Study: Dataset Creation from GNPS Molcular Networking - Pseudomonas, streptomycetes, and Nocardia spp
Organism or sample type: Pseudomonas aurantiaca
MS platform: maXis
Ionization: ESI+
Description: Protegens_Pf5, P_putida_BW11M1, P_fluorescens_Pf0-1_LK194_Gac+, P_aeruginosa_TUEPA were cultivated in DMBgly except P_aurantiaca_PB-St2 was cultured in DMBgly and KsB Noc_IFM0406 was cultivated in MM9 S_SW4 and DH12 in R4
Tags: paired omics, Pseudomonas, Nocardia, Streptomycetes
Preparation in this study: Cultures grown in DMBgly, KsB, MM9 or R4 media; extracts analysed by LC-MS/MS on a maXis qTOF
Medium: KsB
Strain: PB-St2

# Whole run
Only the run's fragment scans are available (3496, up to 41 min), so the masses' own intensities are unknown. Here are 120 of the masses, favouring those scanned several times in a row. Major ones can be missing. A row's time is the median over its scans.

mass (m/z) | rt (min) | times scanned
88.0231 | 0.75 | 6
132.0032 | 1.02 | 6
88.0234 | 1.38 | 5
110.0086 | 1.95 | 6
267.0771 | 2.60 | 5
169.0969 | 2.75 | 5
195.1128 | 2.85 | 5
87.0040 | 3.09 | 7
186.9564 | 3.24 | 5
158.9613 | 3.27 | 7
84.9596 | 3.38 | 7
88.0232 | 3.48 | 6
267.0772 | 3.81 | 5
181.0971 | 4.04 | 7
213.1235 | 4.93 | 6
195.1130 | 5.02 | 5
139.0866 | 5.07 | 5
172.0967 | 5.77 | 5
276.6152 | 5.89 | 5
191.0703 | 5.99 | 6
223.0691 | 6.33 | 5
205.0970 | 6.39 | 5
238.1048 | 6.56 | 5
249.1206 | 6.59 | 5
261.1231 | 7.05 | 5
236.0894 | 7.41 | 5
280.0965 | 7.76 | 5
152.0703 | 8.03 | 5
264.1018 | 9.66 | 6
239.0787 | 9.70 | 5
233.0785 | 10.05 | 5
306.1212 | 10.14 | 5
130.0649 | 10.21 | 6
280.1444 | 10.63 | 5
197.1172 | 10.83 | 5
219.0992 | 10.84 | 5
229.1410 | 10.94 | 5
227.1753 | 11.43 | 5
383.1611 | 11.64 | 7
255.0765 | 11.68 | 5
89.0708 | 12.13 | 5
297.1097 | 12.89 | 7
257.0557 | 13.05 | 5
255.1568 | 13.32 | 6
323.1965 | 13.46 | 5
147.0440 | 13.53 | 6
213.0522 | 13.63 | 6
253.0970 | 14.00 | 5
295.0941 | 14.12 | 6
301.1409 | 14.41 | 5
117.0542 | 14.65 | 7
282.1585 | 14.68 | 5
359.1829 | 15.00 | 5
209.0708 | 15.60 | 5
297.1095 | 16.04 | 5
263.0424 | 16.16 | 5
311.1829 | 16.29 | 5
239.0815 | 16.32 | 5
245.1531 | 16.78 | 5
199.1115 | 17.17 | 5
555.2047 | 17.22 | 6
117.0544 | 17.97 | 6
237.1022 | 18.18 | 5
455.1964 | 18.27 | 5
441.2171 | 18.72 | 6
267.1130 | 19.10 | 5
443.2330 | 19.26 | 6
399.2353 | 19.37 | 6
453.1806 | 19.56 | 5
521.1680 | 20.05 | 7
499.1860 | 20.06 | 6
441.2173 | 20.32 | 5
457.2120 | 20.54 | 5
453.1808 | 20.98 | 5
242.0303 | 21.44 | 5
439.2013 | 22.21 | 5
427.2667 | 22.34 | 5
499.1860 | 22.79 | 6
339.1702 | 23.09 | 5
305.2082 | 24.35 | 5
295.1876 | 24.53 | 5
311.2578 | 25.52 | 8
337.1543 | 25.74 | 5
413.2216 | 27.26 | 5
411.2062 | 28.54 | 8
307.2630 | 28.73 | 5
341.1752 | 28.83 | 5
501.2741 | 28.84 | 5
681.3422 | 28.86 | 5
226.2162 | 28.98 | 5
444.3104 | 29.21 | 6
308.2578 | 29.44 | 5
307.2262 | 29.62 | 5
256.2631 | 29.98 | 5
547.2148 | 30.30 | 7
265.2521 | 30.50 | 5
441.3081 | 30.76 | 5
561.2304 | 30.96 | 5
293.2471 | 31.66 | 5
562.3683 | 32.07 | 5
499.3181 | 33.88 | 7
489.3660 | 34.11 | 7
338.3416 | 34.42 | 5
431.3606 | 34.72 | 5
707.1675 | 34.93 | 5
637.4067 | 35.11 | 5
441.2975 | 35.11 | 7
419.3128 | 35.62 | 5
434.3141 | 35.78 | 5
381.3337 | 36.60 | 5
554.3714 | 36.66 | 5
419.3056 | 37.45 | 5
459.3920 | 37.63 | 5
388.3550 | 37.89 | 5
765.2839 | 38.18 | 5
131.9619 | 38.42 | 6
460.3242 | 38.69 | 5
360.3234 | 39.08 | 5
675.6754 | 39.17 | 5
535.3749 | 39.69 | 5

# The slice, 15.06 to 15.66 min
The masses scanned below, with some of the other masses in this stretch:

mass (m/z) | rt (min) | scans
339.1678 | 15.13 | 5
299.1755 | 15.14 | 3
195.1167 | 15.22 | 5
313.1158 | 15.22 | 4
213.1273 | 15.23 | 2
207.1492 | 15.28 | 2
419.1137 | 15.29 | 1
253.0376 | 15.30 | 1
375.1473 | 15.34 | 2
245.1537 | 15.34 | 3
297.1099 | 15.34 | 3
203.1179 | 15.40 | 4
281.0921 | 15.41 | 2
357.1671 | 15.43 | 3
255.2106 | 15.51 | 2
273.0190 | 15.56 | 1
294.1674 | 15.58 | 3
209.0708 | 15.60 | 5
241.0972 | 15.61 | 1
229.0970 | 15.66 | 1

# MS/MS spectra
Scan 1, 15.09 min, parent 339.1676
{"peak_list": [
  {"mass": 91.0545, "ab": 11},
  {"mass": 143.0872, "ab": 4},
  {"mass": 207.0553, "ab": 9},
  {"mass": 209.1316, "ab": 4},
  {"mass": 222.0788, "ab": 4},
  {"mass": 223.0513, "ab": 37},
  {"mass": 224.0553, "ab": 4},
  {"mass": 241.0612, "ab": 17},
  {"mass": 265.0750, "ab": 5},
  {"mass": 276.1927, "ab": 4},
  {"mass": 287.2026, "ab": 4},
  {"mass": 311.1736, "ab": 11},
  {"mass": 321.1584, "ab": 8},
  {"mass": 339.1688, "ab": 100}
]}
Tentative composition C18H24N2NaO3+.

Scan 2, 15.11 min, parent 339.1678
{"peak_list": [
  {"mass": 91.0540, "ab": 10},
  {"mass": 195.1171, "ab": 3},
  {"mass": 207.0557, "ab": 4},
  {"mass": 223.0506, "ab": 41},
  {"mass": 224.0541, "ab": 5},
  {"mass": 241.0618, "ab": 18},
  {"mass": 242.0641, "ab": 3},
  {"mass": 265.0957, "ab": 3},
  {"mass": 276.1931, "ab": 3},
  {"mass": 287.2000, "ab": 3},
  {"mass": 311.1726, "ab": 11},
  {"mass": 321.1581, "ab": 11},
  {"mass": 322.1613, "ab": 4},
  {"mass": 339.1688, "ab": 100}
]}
Tentative composition C18H24N2NaO3+.

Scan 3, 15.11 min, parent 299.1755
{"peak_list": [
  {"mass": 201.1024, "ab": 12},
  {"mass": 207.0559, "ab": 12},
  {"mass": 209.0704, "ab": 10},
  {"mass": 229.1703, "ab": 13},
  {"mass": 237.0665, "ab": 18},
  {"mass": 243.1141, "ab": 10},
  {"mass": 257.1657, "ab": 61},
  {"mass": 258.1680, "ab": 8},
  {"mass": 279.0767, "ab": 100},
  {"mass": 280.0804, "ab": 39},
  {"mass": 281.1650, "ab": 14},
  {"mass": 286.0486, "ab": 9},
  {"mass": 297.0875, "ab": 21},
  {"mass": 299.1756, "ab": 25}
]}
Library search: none. No confident formula. Losses from the precursor: H2O to 281.1650, C2H2O to 257.1657.

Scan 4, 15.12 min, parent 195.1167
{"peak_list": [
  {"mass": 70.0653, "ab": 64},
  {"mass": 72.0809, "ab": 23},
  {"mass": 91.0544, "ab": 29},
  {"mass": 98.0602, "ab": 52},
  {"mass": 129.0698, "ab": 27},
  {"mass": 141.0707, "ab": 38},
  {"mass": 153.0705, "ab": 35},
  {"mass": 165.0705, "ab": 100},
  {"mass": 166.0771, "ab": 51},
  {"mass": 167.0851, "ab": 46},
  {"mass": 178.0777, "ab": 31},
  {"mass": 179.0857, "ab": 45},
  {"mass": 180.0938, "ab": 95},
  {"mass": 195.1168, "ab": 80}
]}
The ion at 98.0602 would be the monomer if this is a proton-bound dimer. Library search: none. No confident formula. Losses from the precursor: C2H4 to 167.0851, C3H6 to 153.0705. Small ions: 141.0707 C11H9+, 129.0698 C10H9+, 91.0544 C7H7+, 72.0809 C4H10N+.

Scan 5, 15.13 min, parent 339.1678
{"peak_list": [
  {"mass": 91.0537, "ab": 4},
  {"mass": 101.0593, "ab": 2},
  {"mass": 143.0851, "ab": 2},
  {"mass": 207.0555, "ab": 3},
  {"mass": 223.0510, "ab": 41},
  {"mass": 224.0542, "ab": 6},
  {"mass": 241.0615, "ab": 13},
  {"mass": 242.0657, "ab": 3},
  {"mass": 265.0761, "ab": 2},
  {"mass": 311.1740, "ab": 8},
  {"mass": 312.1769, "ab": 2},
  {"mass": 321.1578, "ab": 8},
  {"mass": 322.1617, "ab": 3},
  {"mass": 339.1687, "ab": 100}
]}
Tentative composition C18H24N2NaO3+.

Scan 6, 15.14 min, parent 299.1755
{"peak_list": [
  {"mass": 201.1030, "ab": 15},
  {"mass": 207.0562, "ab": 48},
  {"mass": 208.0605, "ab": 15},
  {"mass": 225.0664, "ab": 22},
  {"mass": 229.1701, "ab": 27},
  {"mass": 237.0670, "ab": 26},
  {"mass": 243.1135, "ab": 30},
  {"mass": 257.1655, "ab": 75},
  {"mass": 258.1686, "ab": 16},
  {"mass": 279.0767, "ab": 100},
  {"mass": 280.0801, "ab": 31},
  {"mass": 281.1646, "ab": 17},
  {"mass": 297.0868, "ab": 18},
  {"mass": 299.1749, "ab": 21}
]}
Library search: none. No confident formula. Losses from the precursor: C2H2O to 257.1655, C4H8 to 243.1135.

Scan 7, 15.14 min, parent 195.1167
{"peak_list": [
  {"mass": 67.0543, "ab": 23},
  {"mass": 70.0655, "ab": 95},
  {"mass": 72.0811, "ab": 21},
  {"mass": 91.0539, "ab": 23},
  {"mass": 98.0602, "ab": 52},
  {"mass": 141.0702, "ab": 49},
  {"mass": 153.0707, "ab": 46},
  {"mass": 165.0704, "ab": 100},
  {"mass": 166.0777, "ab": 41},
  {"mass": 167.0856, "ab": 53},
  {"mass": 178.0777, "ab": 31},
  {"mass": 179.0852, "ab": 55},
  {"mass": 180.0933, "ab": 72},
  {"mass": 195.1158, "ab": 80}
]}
The ion at 98.0602 would be the monomer if this is a proton-bound dimer. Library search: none. No confident formula. Losses from the precursor: C2H4 to 167.0856, C3H6 to 153.0707. Small ions: 153.0707 C12H9+, 141.0702 C11H9+, 91.0539 C7H7+, 72.0811 C4H10N+.

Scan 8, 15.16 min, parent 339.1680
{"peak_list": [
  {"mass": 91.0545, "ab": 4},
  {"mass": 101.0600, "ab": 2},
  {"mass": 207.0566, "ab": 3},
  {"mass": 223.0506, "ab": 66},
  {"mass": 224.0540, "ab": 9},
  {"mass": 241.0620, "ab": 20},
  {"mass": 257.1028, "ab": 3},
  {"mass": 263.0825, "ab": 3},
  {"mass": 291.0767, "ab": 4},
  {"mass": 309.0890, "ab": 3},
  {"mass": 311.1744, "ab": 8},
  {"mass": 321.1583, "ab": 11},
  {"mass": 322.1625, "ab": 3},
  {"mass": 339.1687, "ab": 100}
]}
Tentative composition C18H24N2NaO3+.

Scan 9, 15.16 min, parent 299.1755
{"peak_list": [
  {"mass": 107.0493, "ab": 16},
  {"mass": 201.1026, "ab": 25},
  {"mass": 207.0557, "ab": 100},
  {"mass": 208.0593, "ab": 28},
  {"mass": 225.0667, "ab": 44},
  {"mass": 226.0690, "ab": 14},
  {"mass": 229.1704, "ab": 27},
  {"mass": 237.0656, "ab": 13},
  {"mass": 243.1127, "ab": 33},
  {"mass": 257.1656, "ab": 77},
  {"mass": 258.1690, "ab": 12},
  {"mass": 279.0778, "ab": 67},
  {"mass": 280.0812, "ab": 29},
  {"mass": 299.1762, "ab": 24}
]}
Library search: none. No confident formula. Losses from the precursor: C2H2O to 257.1656, C4H8 to 243.1127. Small ions: 107.0493 C7H7O+.

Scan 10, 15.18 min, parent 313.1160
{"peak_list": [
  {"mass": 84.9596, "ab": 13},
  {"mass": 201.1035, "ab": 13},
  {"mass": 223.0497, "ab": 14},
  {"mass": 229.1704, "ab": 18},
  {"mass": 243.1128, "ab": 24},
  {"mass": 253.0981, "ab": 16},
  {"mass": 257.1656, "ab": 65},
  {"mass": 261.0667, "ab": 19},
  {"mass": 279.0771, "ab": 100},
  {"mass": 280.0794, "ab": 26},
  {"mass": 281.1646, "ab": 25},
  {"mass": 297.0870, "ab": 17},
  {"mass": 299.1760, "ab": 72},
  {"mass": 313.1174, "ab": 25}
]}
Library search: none. No confident formula.

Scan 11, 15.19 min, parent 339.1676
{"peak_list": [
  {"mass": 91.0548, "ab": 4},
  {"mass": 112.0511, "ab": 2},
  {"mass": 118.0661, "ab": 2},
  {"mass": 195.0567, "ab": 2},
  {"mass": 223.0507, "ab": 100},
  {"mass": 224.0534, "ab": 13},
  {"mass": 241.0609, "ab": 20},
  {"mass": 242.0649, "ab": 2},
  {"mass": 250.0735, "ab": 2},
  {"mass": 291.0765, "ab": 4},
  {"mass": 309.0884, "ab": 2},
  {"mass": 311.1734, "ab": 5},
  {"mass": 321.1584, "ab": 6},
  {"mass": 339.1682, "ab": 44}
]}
Tentative composition C18H24N2NaO3+. Some main peaks are unassigned, so the spectrum may be mixed.

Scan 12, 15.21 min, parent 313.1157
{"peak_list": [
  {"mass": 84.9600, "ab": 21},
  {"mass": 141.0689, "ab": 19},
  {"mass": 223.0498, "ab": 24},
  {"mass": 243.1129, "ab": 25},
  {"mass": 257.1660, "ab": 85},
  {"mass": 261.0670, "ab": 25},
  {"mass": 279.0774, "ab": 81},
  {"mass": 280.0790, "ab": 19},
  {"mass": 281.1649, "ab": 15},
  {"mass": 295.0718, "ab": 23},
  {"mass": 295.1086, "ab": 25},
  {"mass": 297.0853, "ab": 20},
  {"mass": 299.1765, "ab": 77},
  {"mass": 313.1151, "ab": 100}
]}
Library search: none. No confident formula.

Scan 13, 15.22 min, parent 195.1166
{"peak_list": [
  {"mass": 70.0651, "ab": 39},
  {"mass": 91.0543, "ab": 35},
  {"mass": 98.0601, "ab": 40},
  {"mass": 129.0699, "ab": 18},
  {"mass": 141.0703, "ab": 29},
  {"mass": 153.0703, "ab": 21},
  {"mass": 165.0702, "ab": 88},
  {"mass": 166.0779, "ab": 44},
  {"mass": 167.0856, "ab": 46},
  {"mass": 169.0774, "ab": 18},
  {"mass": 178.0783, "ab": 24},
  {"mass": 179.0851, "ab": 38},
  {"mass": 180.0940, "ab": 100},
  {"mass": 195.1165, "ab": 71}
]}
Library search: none. No confident formula. Losses from the precursor: C2H4 to 167.0856, C3H6 to 153.0703. Small ions: 141.0703 C11H9+, 129.0699 C10H9+, 91.0543 C7H7+.

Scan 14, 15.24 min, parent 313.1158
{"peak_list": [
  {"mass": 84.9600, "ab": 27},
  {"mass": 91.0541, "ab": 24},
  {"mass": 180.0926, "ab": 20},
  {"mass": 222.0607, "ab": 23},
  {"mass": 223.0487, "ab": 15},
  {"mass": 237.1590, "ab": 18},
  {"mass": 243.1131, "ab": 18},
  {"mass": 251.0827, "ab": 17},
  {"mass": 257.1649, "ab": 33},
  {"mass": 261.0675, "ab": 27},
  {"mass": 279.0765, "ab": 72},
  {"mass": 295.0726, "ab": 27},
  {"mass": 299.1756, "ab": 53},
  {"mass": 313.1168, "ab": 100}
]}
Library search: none. No confident formula. Small ions: 91.0541 C7H7+.

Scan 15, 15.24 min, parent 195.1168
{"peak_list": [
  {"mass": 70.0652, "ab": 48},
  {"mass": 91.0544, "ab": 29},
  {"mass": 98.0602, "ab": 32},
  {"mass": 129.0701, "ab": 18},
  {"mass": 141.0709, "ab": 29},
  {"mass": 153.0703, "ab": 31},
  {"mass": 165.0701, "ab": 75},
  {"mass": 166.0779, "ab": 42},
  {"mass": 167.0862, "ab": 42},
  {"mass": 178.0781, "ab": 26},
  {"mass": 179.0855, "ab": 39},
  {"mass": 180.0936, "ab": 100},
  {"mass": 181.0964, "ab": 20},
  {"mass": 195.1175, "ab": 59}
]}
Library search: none. No confident formula. Losses from the precursor: C2H4 to 167.0862, C3H6 to 153.0703. Small ions: 129.0701 C10H9+, 91.0544 C7H7+.

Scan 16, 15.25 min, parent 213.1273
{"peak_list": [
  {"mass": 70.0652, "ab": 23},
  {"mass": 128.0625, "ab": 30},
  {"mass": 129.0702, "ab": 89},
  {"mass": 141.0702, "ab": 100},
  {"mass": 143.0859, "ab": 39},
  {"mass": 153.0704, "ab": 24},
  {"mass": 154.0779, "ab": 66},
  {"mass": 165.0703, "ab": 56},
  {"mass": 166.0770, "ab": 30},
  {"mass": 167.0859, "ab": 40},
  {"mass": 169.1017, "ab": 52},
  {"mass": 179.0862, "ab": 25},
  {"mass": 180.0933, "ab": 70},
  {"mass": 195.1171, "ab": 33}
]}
Formula only (level 4): ion C15H17O+; adduct uncertain.
Peak formulas, by exact mass:
m/z 128.0625 C10H8+•
m/z 129.0702 C10H9+ loss of C5H8O
m/z 141.0702 C11H9+ loss of C4H8O
m/z 143.0859 C11H11+ loss of C4H6O
m/z 153.0704 C12H9+ loss of C3H8O
m/z 154.0779 C12H10+•
m/z 165.0703 C13H9+
m/z 167.0859 C13H11+ loss of C2H6O
m/z 169.1017 C13H13+ loss of C2H4O
m/z 179.0862 C14H11+
m/z 180.0933 C14H12+•
m/z 195.1171 C15H15+ loss of H2O

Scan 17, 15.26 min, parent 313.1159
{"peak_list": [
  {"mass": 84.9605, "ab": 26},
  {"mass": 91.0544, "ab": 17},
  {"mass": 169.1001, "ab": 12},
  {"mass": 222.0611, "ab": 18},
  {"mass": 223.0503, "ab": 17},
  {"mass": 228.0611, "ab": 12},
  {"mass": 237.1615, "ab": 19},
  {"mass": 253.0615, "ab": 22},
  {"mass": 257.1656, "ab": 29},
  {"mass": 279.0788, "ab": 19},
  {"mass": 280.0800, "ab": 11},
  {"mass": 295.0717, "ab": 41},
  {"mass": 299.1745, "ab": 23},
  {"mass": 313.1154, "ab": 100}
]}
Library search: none. No confident formula. Small ions: 91.0544 C7H7+.

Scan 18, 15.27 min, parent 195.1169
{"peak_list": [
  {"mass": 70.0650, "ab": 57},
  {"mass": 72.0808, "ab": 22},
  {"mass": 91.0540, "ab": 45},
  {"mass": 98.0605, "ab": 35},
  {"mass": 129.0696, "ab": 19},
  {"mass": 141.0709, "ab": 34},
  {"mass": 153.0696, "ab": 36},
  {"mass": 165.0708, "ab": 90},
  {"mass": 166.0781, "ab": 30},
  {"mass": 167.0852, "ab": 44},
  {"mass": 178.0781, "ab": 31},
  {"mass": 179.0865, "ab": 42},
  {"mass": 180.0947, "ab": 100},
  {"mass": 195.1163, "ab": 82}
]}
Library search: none. No confident formula. Losses from the precursor: C2H4 to 167.0852, C3H6 to 153.0696. Small ions: 165.0708 C13H9+, 129.0696 C10H9+, 91.0540 C7H7+, 72.0808 C4H10N+.

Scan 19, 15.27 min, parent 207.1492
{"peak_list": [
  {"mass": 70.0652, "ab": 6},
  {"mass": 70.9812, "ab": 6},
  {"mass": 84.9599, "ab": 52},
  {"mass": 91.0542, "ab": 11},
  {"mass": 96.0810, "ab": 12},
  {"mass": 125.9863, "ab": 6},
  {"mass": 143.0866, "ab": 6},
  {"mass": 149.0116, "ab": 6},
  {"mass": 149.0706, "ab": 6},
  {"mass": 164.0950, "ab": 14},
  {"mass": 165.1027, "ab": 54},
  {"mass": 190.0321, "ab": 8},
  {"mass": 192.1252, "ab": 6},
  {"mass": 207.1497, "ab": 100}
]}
Likely formula C12H18N2O ([M+H]+, ion C12H19N2O+).
Peak formulas, by exact mass:
m/z 70.0652 C4H8N+ loss of C8H11NO
m/z 91.0542 C7H7+ loss of C5H12N2O
m/z 96.0810 C6H10N+ loss of C6H9NO
m/z 143.0866 C11H11+
m/z 149.0706 C8H9N2O+ loss of C4H10
m/z 164.0950 C9H12N2O+•
m/z 165.1027 C9H13N2O+ loss of C3H6
m/z 192.1252 C11H16N2O+•
m/z 207.1497 precursor

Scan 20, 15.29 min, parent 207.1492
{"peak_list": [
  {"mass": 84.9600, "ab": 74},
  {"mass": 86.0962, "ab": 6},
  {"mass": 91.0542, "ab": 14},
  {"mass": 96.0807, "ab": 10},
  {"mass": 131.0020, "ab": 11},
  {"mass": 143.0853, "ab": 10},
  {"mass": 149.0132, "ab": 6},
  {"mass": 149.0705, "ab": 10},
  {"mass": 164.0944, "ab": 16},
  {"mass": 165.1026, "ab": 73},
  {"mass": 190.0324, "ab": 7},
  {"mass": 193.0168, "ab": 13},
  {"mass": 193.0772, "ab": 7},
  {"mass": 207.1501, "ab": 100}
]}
Likely formula C12H18N2O ([M+H]+, ion C12H19N2O+).
Peak formulas, by exact mass:
m/z 86.0962 C5H12N+ loss of C7H7NO
m/z 91.0542 C7H7+ loss of C5H12N2O
m/z 96.0807 C6H10N+ loss of C6H9NO
m/z 143.0853 C11H11+
m/z 149.0705 C8H9N2O+ loss of C4H10
m/z 164.0944 C9H12N2O+•
m/z 165.1026 C9H13N2O+ loss of C3H6
m/z 207.1501 precursor

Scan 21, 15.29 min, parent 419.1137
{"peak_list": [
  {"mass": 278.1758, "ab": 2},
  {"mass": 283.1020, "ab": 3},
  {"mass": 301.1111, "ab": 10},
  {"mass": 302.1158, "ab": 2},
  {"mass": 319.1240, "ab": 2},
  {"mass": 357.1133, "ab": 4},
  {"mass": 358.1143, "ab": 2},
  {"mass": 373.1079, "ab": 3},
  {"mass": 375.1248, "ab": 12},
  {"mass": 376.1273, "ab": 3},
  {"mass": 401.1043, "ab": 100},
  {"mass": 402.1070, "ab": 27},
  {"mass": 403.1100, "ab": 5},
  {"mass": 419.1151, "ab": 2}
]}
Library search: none. Ranked ion formulas (unconfirmed): C18H25Cl2N2O5+ 0.14. Losses from the precursor: H2O to 401.1043, CO2 to 375.1248.

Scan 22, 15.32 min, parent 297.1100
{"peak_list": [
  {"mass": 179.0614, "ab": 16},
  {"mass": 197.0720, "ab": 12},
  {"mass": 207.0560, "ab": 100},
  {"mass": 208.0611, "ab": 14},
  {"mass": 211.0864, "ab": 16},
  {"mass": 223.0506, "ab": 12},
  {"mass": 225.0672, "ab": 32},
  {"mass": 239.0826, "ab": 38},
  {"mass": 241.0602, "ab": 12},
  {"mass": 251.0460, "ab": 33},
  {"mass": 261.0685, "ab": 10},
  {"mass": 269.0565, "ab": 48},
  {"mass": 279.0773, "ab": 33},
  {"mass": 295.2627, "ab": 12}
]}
Likely metal adduct ion.

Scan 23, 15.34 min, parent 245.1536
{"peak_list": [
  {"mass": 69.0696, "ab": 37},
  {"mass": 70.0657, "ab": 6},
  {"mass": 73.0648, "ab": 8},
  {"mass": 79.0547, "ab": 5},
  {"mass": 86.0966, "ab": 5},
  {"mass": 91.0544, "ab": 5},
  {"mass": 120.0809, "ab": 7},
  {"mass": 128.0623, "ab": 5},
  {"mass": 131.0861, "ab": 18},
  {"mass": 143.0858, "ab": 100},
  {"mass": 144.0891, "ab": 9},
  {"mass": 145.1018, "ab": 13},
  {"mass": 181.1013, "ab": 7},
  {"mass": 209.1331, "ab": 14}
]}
Composition C16H21O2+; not identified further.
Peak formulas, by exact mass:
m/z 69.0696 C5H9+ loss of C11H12O2
m/z 73.0648 C4H9O+ loss of C12H12O
m/z 79.0547 C6H7+ loss of C10H14O2
m/z 91.0544 C7H7+ loss of C9H14O2
m/z 131.0861 C10H11+ loss of C6H10O2
m/z 143.0858 C11H11+ loss of C5H10O2
m/z 145.1018 C11H13+ loss of C5H8O2
m/z 181.1013 C14H13+
m/z 209.1331 C16H17+ loss of 2 H2O

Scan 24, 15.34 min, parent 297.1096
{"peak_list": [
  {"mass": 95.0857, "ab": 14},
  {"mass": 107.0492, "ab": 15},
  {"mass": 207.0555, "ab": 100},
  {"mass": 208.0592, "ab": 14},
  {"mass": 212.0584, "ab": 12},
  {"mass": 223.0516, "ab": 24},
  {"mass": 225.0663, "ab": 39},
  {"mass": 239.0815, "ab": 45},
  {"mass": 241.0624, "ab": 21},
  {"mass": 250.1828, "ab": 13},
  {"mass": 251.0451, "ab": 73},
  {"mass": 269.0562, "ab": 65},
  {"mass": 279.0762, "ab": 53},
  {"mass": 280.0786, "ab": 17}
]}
Likely metal adduct ion.

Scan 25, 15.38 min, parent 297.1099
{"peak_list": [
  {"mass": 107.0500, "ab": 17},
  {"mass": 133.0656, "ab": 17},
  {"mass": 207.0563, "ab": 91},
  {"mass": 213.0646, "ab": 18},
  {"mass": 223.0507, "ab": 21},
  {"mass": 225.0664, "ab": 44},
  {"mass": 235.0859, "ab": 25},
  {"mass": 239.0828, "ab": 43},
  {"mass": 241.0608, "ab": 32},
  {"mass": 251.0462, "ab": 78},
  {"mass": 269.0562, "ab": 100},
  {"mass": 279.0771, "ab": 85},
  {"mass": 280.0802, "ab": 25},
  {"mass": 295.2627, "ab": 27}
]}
Likely metal adduct ion.

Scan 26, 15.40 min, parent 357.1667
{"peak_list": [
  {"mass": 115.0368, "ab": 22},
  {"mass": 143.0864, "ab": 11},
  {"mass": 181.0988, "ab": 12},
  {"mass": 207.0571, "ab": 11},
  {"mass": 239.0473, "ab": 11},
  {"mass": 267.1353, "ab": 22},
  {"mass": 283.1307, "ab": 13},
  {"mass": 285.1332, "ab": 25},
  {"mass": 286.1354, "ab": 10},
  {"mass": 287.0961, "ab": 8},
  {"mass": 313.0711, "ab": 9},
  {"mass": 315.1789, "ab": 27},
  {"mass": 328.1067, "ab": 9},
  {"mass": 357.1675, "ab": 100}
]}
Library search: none. No confident formula. Small ions: 143.0864 C11H11+.

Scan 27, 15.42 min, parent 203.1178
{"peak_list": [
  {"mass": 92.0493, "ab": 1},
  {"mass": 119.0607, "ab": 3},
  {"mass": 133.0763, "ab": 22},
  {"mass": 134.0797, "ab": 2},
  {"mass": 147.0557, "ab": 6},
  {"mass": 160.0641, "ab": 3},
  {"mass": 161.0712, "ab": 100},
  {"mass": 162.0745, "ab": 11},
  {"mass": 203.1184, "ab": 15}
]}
Composition C12H15N2O+; not identified further.
Peak formulas, by exact mass:
m/z 133.0763 C8H9N2+ loss of C4H6O
m/z 147.0557 C8H7N2O+ loss of C4H8
m/z 161.0712 C9H9N2O+ loss of C3H6
m/z 203.1184 precursor

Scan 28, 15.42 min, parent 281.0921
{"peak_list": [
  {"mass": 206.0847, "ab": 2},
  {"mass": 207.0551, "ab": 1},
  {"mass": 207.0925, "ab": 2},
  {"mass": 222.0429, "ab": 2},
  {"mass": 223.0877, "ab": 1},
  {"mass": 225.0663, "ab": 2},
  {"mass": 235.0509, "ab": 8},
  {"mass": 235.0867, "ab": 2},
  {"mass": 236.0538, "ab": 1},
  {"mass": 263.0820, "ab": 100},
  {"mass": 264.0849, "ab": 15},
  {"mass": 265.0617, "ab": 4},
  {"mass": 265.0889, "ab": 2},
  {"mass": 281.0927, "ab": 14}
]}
Likely formula C16H12N2O3 ([M+H]+, ion C16H13N2O3+).
Peak formulas, by exact mass:
m/z 263.0820 C16H11N2O2+ loss of H2O
m/z 281.0927 precursor

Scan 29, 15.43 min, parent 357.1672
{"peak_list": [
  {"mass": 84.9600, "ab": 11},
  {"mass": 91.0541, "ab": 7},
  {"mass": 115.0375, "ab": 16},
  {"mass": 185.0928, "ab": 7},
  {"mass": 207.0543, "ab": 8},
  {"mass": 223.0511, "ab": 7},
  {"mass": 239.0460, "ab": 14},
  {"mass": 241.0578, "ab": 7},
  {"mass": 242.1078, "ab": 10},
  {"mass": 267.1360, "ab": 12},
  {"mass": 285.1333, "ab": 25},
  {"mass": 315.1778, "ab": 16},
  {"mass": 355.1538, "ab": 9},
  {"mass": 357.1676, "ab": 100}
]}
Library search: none. No confident formula. Small ions: 91.0541 C7H7+.

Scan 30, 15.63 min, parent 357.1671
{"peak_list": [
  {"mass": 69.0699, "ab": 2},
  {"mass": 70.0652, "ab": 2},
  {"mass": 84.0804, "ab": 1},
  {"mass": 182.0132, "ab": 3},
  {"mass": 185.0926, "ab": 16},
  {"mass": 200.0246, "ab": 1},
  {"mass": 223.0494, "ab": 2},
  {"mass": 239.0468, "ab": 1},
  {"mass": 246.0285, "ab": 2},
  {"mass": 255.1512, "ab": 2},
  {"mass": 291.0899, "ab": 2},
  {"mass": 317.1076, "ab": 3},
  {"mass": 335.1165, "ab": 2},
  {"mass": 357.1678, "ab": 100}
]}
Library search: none. No confident formula. Small ions: 84.0804 C5H10N+, 70.0652 C4H8N+, 69.0699 C5H9+.

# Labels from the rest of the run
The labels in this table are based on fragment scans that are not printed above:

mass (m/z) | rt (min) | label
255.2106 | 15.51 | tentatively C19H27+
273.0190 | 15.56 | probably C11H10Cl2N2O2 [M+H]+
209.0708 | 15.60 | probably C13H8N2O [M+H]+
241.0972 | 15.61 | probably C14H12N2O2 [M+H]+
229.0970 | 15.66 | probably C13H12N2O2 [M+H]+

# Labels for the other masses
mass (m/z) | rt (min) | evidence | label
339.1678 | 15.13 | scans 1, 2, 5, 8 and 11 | tentatively C18H24N2NaO3+
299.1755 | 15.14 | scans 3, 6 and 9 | not assigned
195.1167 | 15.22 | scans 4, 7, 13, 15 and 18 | not assigned
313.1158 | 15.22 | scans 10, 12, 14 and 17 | not assigned
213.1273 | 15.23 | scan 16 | C15H17O+
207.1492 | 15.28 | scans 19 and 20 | probably C12H18N2O [M+H]+
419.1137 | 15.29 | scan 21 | not assigned
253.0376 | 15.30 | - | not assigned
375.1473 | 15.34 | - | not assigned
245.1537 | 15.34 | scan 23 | C16H21O2+
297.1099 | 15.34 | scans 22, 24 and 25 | probably a metal adduct ion
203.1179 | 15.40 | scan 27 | C12H15N2O+
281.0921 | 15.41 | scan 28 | probably C16H12N2O3 [M+H]+
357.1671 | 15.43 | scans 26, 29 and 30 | not assigned
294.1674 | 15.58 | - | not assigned